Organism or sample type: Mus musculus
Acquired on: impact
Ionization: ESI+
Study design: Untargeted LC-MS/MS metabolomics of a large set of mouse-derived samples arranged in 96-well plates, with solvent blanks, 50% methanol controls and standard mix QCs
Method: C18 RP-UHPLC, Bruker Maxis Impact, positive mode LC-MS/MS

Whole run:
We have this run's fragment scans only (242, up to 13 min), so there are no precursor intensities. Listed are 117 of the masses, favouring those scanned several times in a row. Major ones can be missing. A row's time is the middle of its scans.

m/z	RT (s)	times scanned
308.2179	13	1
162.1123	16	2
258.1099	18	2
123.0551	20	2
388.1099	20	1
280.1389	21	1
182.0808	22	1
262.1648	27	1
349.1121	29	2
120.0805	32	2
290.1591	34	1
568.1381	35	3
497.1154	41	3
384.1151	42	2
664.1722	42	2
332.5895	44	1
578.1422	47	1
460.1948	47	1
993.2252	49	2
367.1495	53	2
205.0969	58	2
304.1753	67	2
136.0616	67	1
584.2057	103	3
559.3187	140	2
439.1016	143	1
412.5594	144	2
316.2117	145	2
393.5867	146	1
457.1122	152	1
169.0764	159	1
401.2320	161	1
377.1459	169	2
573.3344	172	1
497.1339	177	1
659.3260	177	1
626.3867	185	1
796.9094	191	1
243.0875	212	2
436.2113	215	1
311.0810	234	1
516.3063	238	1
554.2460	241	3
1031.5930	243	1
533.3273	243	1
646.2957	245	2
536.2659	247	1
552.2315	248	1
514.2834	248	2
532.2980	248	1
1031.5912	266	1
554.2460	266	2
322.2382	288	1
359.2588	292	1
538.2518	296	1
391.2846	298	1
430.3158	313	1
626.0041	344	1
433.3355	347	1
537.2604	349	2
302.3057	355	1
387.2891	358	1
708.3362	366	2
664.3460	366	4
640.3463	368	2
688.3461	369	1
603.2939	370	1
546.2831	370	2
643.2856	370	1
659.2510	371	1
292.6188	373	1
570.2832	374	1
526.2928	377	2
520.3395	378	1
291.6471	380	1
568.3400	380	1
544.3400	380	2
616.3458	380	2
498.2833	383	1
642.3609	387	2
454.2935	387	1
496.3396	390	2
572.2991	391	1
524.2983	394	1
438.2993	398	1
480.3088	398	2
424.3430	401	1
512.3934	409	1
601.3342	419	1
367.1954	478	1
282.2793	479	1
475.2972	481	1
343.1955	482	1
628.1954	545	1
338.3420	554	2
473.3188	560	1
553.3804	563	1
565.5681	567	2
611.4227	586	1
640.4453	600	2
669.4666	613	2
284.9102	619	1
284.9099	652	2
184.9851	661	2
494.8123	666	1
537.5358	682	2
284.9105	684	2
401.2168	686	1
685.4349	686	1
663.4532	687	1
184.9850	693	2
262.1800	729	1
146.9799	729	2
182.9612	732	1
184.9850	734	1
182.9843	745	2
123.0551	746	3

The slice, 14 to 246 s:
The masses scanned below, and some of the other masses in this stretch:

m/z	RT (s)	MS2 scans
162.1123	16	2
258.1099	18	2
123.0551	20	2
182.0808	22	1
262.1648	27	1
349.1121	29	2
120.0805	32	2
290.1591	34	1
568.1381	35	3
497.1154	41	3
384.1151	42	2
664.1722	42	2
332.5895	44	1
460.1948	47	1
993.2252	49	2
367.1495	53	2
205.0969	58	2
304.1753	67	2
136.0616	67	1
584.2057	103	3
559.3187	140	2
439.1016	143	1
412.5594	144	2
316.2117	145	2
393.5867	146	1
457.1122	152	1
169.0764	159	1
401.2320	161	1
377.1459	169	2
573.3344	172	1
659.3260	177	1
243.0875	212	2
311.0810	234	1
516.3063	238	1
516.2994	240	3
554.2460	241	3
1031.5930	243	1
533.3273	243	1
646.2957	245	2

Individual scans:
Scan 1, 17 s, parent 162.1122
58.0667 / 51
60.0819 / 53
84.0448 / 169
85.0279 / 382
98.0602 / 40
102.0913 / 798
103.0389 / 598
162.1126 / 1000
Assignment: Ion formula C7H16NO3+; adduct and structure open.
Peak assignments:
  m/z 162.1126 C7H16NO3+ (precursor)
  m/z 103.0389 C4H7O3+ (C3H9N lost)
  m/z 102.0913 C5H12NO+ (C2H4O2 lost)
  m/z 98.0602 C5H8NO+
  m/z 85.0279 C4H5O2+
  m/z 84.0448 C4H6NO+

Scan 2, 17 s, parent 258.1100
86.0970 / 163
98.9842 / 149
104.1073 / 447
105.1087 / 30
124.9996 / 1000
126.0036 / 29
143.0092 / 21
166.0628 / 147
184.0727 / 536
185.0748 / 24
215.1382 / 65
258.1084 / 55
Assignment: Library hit: Glycero-3-phosphocholine; C8H20NO6P; [M+H]+; C[N+](C)(C)CCOP(=O)([O-])OCC(O)CO. Belongs to Lipids and lipid-like molecules / Glycerophospholipids.
Peak assignments:
  m/z 258.1084 C8H21NO6P+ (precursor)
  m/z 184.0727 C5H15NO4P+ phosphocholine head group
  m/z 166.0628 C5H13NO3P+ (*P(=O)([O-])OCC[N+](C)(C)C)
  m/z 124.9996 C2H6O4P+ (C6H15NO2 lost)
  m/z 104.1073 C5H14NO+ choline
  m/z 98.9842 H4O4P+ (C8H17NO2 lost)
  m/z 86.0970 C5H12N+ (C3H9O6P lost)

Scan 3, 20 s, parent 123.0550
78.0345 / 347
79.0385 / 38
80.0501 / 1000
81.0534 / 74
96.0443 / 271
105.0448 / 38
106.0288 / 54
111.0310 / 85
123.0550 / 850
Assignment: Nicotinamide, NC(=O)c1cccnc1; C6H6N2O, [M+H]+. No standard was run. Class: Pyridines and derivatives.
Chance of each structure for C6H6N2O [M+H]+:
  Nicotinamide, NC(=O)c1cccnc1, p=91%
  not listed, p=9%
Peak assignments:
  m/z 123.0550 C6H7N2O+ (precursor)
  m/z 106.0288 C6H4NO+ (NH3 lost)
  m/z 96.0443 C5H6NO+ (HCN lost)
  m/z 80.0501 C5H6N+ (HNCO lost)
  m/z 78.0345 C5H4N+ (CH3NO lost)

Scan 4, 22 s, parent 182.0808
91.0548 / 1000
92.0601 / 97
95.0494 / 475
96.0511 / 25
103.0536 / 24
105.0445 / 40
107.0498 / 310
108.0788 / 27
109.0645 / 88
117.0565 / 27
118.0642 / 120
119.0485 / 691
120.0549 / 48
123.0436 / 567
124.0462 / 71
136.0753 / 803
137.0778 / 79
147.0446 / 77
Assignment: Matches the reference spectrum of Tyrosine. Formula C9H11NO3, ion [M+H]+, structure NC(Cc1ccc(O)cc1)C(=O)O. The spectrum does not separate it from 3-Hydroxyphenylalanine (NC(Cc1cccc(O)c1)C(=O)O). Belongs to Organic acids and derivatives > Carboxylic acids and derivatives.
Peak assignments:
  m/z 147.0446 C9H7O2+ (H2O + NH3 lost)
  m/z 136.0753 C8H10NO+ (CH2O2 lost)
  m/z 123.0436 C7H7O2+ (C2H5NO lost)
  m/z 119.0485 C8H7O+ (CH5NO2 lost)
  m/z 118.0642 C8H8N+ (CH2O2 + H2O lost)
  m/z 109.0645 C7H9O+ (C2H3NO2 lost)
  m/z 107.0498 C7H7O+ (C2H5NO2 lost)
  m/z 103.0536 C8H7+ (CH5NO3 lost)
  m/z 95.0494 C6H7O+ (C3H5NO2 lost)
  m/z 91.0548 C7H7+ (C2H5NO3 lost)

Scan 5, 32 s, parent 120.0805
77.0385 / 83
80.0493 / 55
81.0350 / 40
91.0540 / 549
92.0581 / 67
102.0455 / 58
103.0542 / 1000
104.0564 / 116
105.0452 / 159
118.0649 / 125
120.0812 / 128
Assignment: Ion formula C8H10N+; adduct and structure open.
Peak assignments:
  m/z 120.0812 C8H10N+ (precursor)
  m/z 103.0542 C8H7+ (NH3 lost)
  m/z 91.0540 C7H7+ (CH3N lost)
  m/z 80.0493 C5H6N+ (C3H4 lost)
  m/z 77.0385 C6H5+ (C2H5N lost)

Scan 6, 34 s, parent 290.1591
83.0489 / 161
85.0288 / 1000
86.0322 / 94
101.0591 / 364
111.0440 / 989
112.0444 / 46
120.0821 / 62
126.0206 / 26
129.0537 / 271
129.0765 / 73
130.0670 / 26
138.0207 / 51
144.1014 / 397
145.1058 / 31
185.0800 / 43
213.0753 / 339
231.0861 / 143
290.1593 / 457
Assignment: CAR 6:1;O2, C13H23NO6, [M+H]+ (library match). The places of the oxygens and of any double bond are not determined. Class: acylcarnitine.
Peak assignments:
  m/z 290.1593 C13H24NO6+ (precursor)
  m/z 231.0861 C10H15O6+ (C3H9N lost)
  m/z 213.0753 C10H13O5+
  m/z 144.1014 C7H14NO2+ (C6H10O4 lost)
  m/z 129.0537 C6H9O3+ (C7H15NO3 lost)
  m/z 111.0440 C6H7O2+ (C7H17NO4 lost)
  m/z 101.0591 C5H9O2+ (C8H15NO4 lost)
  m/z 85.0288 C4H5O2+
  m/z 83.0489 C5H7O+

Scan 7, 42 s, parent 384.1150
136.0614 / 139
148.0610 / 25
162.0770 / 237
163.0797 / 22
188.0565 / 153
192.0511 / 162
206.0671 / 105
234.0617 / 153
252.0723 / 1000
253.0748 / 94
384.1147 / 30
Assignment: S-N6-succinyladenosine, C14H17N5O8, [M+H]+, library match (level 2). SMILES O=C(O)CC(Nc1ncnc2c1ncn2C1OC(CO)C(O)C1O)C(=O)O. Belongs to Nucleosides, nucleotides, and analogues / Purine nucleosides.
Peak assignments:
  m/z 384.1147 C14H18N5O8+ (precursor)
  m/z 252.0723 C9H10N5O4+ (*n1cnc2c(NC(CC(=O)O)C(=O)O)ncnc21)
  m/z 206.0671 C8H8N5O2+ (C6H10O6 lost)
  m/z 192.0511 C7H6N5O2+ (C7H12O6 lost)
  m/z 188.0565 C8H6N5O+ (C6H12O7 lost)
  m/z 162.0770 C7H8N5+
  m/z 136.0614 C5H6N5+ protonated adenine

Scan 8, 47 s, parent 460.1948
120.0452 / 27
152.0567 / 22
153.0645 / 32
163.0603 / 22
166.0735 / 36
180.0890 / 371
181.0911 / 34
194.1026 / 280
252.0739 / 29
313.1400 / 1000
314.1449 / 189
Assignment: 5-methyltetrahydrofolic acid, CN1c2c(nc(N)[nH]c2=O)NCC1CNc1ccc(C(=O)NC(CCC(=O)O)C(=O)O)cc1; C20H25N7O6, [M+H]+. No standard was run. Class: Pteridines and derivatives.
Chance of each structure for C20H25N7O6 [M+H]+:
  5-methyltetrahydrofolic acid, CN1c2c(nc(N)[nH]c2=O)NCC1CNc1ccc(C(=O)NC(CCC(=O)O)C(=O)O)cc1, p=94%
  not listed, p=6%
Peak assignments:
  m/z 180.0890 C9H12N2O2+•

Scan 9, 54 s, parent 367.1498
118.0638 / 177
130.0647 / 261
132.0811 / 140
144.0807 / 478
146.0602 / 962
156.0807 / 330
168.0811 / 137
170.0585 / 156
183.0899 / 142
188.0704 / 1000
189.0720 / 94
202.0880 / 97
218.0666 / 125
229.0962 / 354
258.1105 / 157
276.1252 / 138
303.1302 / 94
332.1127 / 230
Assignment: [M+H]+ of C17H22N2O7. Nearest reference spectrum 1-beta-D-Glucopyranosyl-L-tryptophan, NC(Cc1cn(C2OC(CO)C(O)C(O)C2O)c2ccccc12)C(=O)O; the fit is partial, so an isomer is as likely. Compound class: Nucleosides, nucleotides, and analogues > Nucleoside and nucleotide analogues.
Peak assignments:
  m/z 332.1127 C17H18NO6+ (H2O + NH3 lost)
  m/z 258.1105 C12H18O6+•
  m/z 229.0962 C13H13N2O2+ (C4H10O5 lost)
  m/z 218.0666 C8H12NO6+ (C9H11NO lost)
  m/z 188.0704 C11H10NO2+ (C6H13NO5 lost)
  m/z 168.0811 C12H10N+ (C5H13NO7 lost)
  m/z 156.0807 C11H10N+
  m/z 146.0602 C9H8NO+
  m/z 144.0807 C10H10N+
  m/z 132.0811 C9H10N+
  m/z 130.0647 C9H8N+

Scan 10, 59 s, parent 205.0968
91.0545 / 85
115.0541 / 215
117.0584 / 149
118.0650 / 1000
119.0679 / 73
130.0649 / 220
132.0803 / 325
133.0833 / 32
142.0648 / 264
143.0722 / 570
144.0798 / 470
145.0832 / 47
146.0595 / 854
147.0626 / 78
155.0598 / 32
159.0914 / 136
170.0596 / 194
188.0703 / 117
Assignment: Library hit: Tryptophan; C11H12N2O2; [M+H]+; NC(Cc1c[nH]c2ccccc12)C(=O)O. (Indoles and derivatives).
Peak assignments:
  m/z 188.0703 C11H10NO2+ (NH3 lost)
  m/z 170.0596 C11H8NO+ (H2O + NH3 lost)
  m/z 159.0914 C10H11N2+ tryptophan immonium
  m/z 146.0595 C9H8NO+ (C2H5NO lost)
  m/z 144.0798 C10H10N+ (CH3NO2 lost)
  m/z 143.0722 C10H9N+•
  m/z 142.0648 C10H8N+ (CH5NO2 lost)
  m/z 132.0803 C9H10N+ (*Cc1c[nH]c2ccccc12)
  m/z 130.0649 C9H8N+ indolylmethyl (quinolinium)
  m/z 118.0650 C8H8N+ (*c1c[nH]c2ccccc12)
  m/z 115.0541 C9H7+ (C2H6N2O2 lost)
  m/z 91.0545 C7H7+ (C4H6N2O2 lost)

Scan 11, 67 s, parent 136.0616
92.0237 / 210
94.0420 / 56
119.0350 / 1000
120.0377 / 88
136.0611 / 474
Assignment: Ion formula C5H6N5+; adduct and structure open. Class: Imidazopyrimidines.
Peak assignments:
  m/z 136.0611 C5H6N5+ (precursor)
  m/z 119.0350 C5H3N4+ (NH3 lost)
  m/z 92.0237 C4H2N3+ (CH4N2 lost)

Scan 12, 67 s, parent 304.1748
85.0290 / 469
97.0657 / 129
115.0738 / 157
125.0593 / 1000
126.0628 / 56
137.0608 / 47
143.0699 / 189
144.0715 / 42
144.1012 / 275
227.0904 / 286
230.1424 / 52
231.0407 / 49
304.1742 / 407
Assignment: Level 3: CAR 7:1;O2 | C14H25NO6 | [M+H]+.
Peak assignments:
  m/z 304.1742 C14H26NO6+ (precursor)
  m/z 227.0904 C11H15O5+
  m/z 144.1012 C7H14NO2+ (C7H12O4 lost)
  m/z 143.0699 C7H11O3+ (C7H15NO3 lost)
  m/z 125.0593 C7H9O2+ (C7H17NO4 lost)
  m/z 97.0657 C6H9O+
  m/z 85.0290 C4H5O2+

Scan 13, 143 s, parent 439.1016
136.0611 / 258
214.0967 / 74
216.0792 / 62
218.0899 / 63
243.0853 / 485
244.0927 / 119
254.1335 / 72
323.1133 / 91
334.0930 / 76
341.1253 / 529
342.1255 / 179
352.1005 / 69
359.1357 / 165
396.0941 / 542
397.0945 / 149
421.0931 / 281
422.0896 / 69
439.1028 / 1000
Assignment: Ion formula C17H20N4O8P+; adduct and structure open.
Peak assignments:
  m/z 439.1028 C17H20N4O8P+ (precursor)
  m/z 396.0941 C16H19N3O7P+ (HNCO lost)
  m/z 359.1357 C17H19N4O5+ (HPO3 lost)
  m/z 341.1253 C17H17N4O4+ (H3PO4 lost)
  m/z 244.0927 C9H14N3O5+ (C8H6NO3P lost)
  m/z 216.0792 C9H15NO3P+
  m/z 214.0967 C12H12N3O+
  m/z 136.0611 C4H10NO4+

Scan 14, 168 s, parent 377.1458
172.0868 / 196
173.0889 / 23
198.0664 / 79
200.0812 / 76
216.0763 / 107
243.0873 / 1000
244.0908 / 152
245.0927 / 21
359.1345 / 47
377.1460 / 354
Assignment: Riboflavin, C17H20N4O6, [M+H]+, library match (level 2). SMILES Cc1cc2nc3c(=O)[nH]c(=O)nc-3n(CC(O)C(O)C(O)CO)c2cc1C. (Organoheterocyclic compounds / Pteridines and derivatives).
Peak assignments:
  m/z 377.1460 C17H21N4O6+ (precursor)
  m/z 359.1345 C17H19N4O5+ (H2O lost)
  m/z 200.0812 C11H10N3O+ (C6H11NO5 lost)
  m/z 198.0664 C11H8N3O+ (C6H13NO5 lost)
  m/z 172.0868 C10H10N3+

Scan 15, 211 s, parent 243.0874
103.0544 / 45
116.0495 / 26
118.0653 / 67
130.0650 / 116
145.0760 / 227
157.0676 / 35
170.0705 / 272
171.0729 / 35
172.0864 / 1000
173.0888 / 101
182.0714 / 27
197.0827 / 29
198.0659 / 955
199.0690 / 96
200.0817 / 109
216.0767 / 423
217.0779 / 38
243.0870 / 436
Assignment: lumichrome, C12H10N4O2, [M+H]+, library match (level 2). SMILES Cc1cc2nc3[nH]c(=O)[nH]c(=O)c3nc2cc1C. Compound class: Organoheterocyclic compounds / Pteridines and derivatives.
Peak assignments:
  m/z 243.0870 C12H11N4O2+ (precursor)
  m/z 216.0767 C11H10N3O2+ (HCN lost)
  m/z 200.0817 C11H10N3O+ (HNCO lost)
  m/z 198.0659 C11H8N3O+ (CH3NO lost)
  m/z 197.0827 C11H9N4+ (CH2O2 lost)
  m/z 182.0714 C11H8N3+ (CH3NO2 lost)
  m/z 172.0864 C10H10N3+ (C2HNO2 lost)
  m/z 170.0705 C10H8N3+ (C2H3NO2 lost)
  m/z 145.0760 C9H9N2+ (C3H2N2O2 lost)
  m/z 130.0650 C9H8N+ (C3H3N3O2 lost)
  m/z 118.0653 C8H8N+ (C4H3N3O2 lost)
  m/z 103.0544 C8H7+ (C4H4N4O2 lost)

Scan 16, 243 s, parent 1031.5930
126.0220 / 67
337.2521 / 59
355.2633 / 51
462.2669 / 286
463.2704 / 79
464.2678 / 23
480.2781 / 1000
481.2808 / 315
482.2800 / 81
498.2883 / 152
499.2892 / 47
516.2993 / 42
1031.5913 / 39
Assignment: Ion formula C52H91N2O14S2+; adduct and structure open. Class: Steroids and steroid derivatives.
Peak assignments:
  m/z 1031.5913 C52H91N2O14S2+ (precursor)
  m/z 355.2633 C24H35O2+
  m/z 126.0220 C2H8NO3S+

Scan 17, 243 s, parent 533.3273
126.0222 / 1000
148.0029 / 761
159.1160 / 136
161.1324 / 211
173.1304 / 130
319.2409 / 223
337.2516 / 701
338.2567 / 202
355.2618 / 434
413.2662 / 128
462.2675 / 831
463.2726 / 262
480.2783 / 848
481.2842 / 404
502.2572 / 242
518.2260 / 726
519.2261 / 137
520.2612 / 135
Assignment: [M+NH4]+ of C26H45NO7S; probably taurohyocholic acid, CC(CCC(=O)NCCS(=O)(=O)O)C1CCC2C3C(O)C(O)C4CC(O)CCC4(C)C3CCC12C or a near isomer. Class: Steroids and steroid derivatives.
Chance of each structure for C26H45NO7S [M+NH4]+:
  taurohyocholic acid, CC(CCC(=O)NCCS(=O)(=O)O)C1CCC2C3C(O)C(O)C4CC(O)CCC4(C)C3CCC12C, p=18%
  CC(CCC(=O)NCCS(=O)(=O)O)C1CCC2C3(O)CCC4CC(O)CCC4(C)C3CC(O)C12C, p=6%
  not listed, p=76%
Peak assignments:
  m/z 480.2783 C26H42NO5S+ (2 H2O + NH3 lost)
  m/z 462.2675 C26H40NO4S+
  m/z 355.2618 C24H35O2+
  m/z 161.1324 C12H17+
  m/z 159.1160 C12H15+
  m/z 126.0222 C2H8NO3S+

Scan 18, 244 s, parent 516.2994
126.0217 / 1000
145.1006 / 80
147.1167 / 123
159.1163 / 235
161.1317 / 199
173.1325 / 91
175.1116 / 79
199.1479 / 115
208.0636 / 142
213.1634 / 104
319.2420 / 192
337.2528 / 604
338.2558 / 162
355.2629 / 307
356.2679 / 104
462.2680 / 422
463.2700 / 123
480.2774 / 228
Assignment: Appears at about the same time as scan 17, and together they fit one molecule, C26H45NO7S, as [M+NH4]+ there and [M+H]+ here. So this ion is probably C26H46NO7S+.
Peak assignments:
  m/z 480.2774 C26H42NO5S+ (2 H2O lost)
  m/z 462.2680 C26H40NO4S+ (3 H2O lost)
  m/z 355.2629 C24H35O2+
  m/z 337.2528 C24H33O+
  m/z 319.2420 C24H31+
  m/z 213.1634 C16H21+
  m/z 208.0636 C7H14NO4S+
  m/z 199.1479 C15H19+
  m/z 175.1116 C12H15O+
  m/z 173.1325 C13H17+
  m/z 161.1317 C12H17+
  m/z 159.1163 C12H15+
  m/z 147.1167 C11H15+
  m/z 145.1006 C11H13+
  m/z 126.0217 C2H8NO3S+

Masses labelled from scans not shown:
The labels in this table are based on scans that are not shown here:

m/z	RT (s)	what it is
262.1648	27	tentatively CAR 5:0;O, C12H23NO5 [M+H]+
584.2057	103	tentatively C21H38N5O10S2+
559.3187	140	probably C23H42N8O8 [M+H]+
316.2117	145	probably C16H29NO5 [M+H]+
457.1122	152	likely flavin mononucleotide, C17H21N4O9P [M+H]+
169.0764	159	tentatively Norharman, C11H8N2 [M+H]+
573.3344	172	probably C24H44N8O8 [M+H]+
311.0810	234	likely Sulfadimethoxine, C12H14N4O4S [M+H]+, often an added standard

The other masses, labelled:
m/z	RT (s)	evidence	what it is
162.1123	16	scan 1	C7H16NO3+
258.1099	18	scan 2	putatively Glycero-3-phosphocholine, C8H20NO6P [M+H]+
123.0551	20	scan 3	Nicotinamide, C6H6N2O [M+H]+
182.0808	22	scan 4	putatively Tyrosine or an isomer, C9H11NO3 [M+H]+
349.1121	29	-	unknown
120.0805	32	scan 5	C8H10N+
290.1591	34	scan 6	putatively CAR 6:1;O2, C13H23NO6 [M+H]+
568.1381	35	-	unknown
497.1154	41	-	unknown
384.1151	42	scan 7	putatively S-N6-succinyladenosine, C14H17N5O8 [M+H]+
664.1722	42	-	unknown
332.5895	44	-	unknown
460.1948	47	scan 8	5-methyltetrahydrofolic acid, C20H25N7O6 [M+H]+
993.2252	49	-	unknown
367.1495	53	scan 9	tentatively 1-beta-D-Glucopyranosyl-L-tryptophan or an isomer, C17H22N2O7 [M+H]+
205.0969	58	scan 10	putatively Tryptophan, C11H12N2O2 [M+H]+
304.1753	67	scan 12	CAR 7:1;O2, C14H25NO6 [M+H]+
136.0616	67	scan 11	C5H6N5+
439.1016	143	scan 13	C17H20N4O8P+
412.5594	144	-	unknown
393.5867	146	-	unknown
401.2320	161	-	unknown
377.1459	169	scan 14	putatively Riboflavin, C17H20N4O6 [M+H]+
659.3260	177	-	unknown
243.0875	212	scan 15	putatively lumichrome, C12H10N4O2 [M+H]+
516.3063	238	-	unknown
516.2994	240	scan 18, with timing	probably [M+H]+ of the molecule that gives 533.3273 (likely taurohyocholic acid or an isomer)
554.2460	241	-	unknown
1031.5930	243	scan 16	C52H91N2O14S2+
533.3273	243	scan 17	likely taurohyocholic acid or an isomer, C26H45NO7S [M+NH4]+
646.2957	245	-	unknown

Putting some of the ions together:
- At 243 s, 2 masses probably come from one molecule, likely taurohyocholic acid or an isomer (C26H45NO7S): 533.3273 [M+NH4]+ and 516.2994 [M+H]+.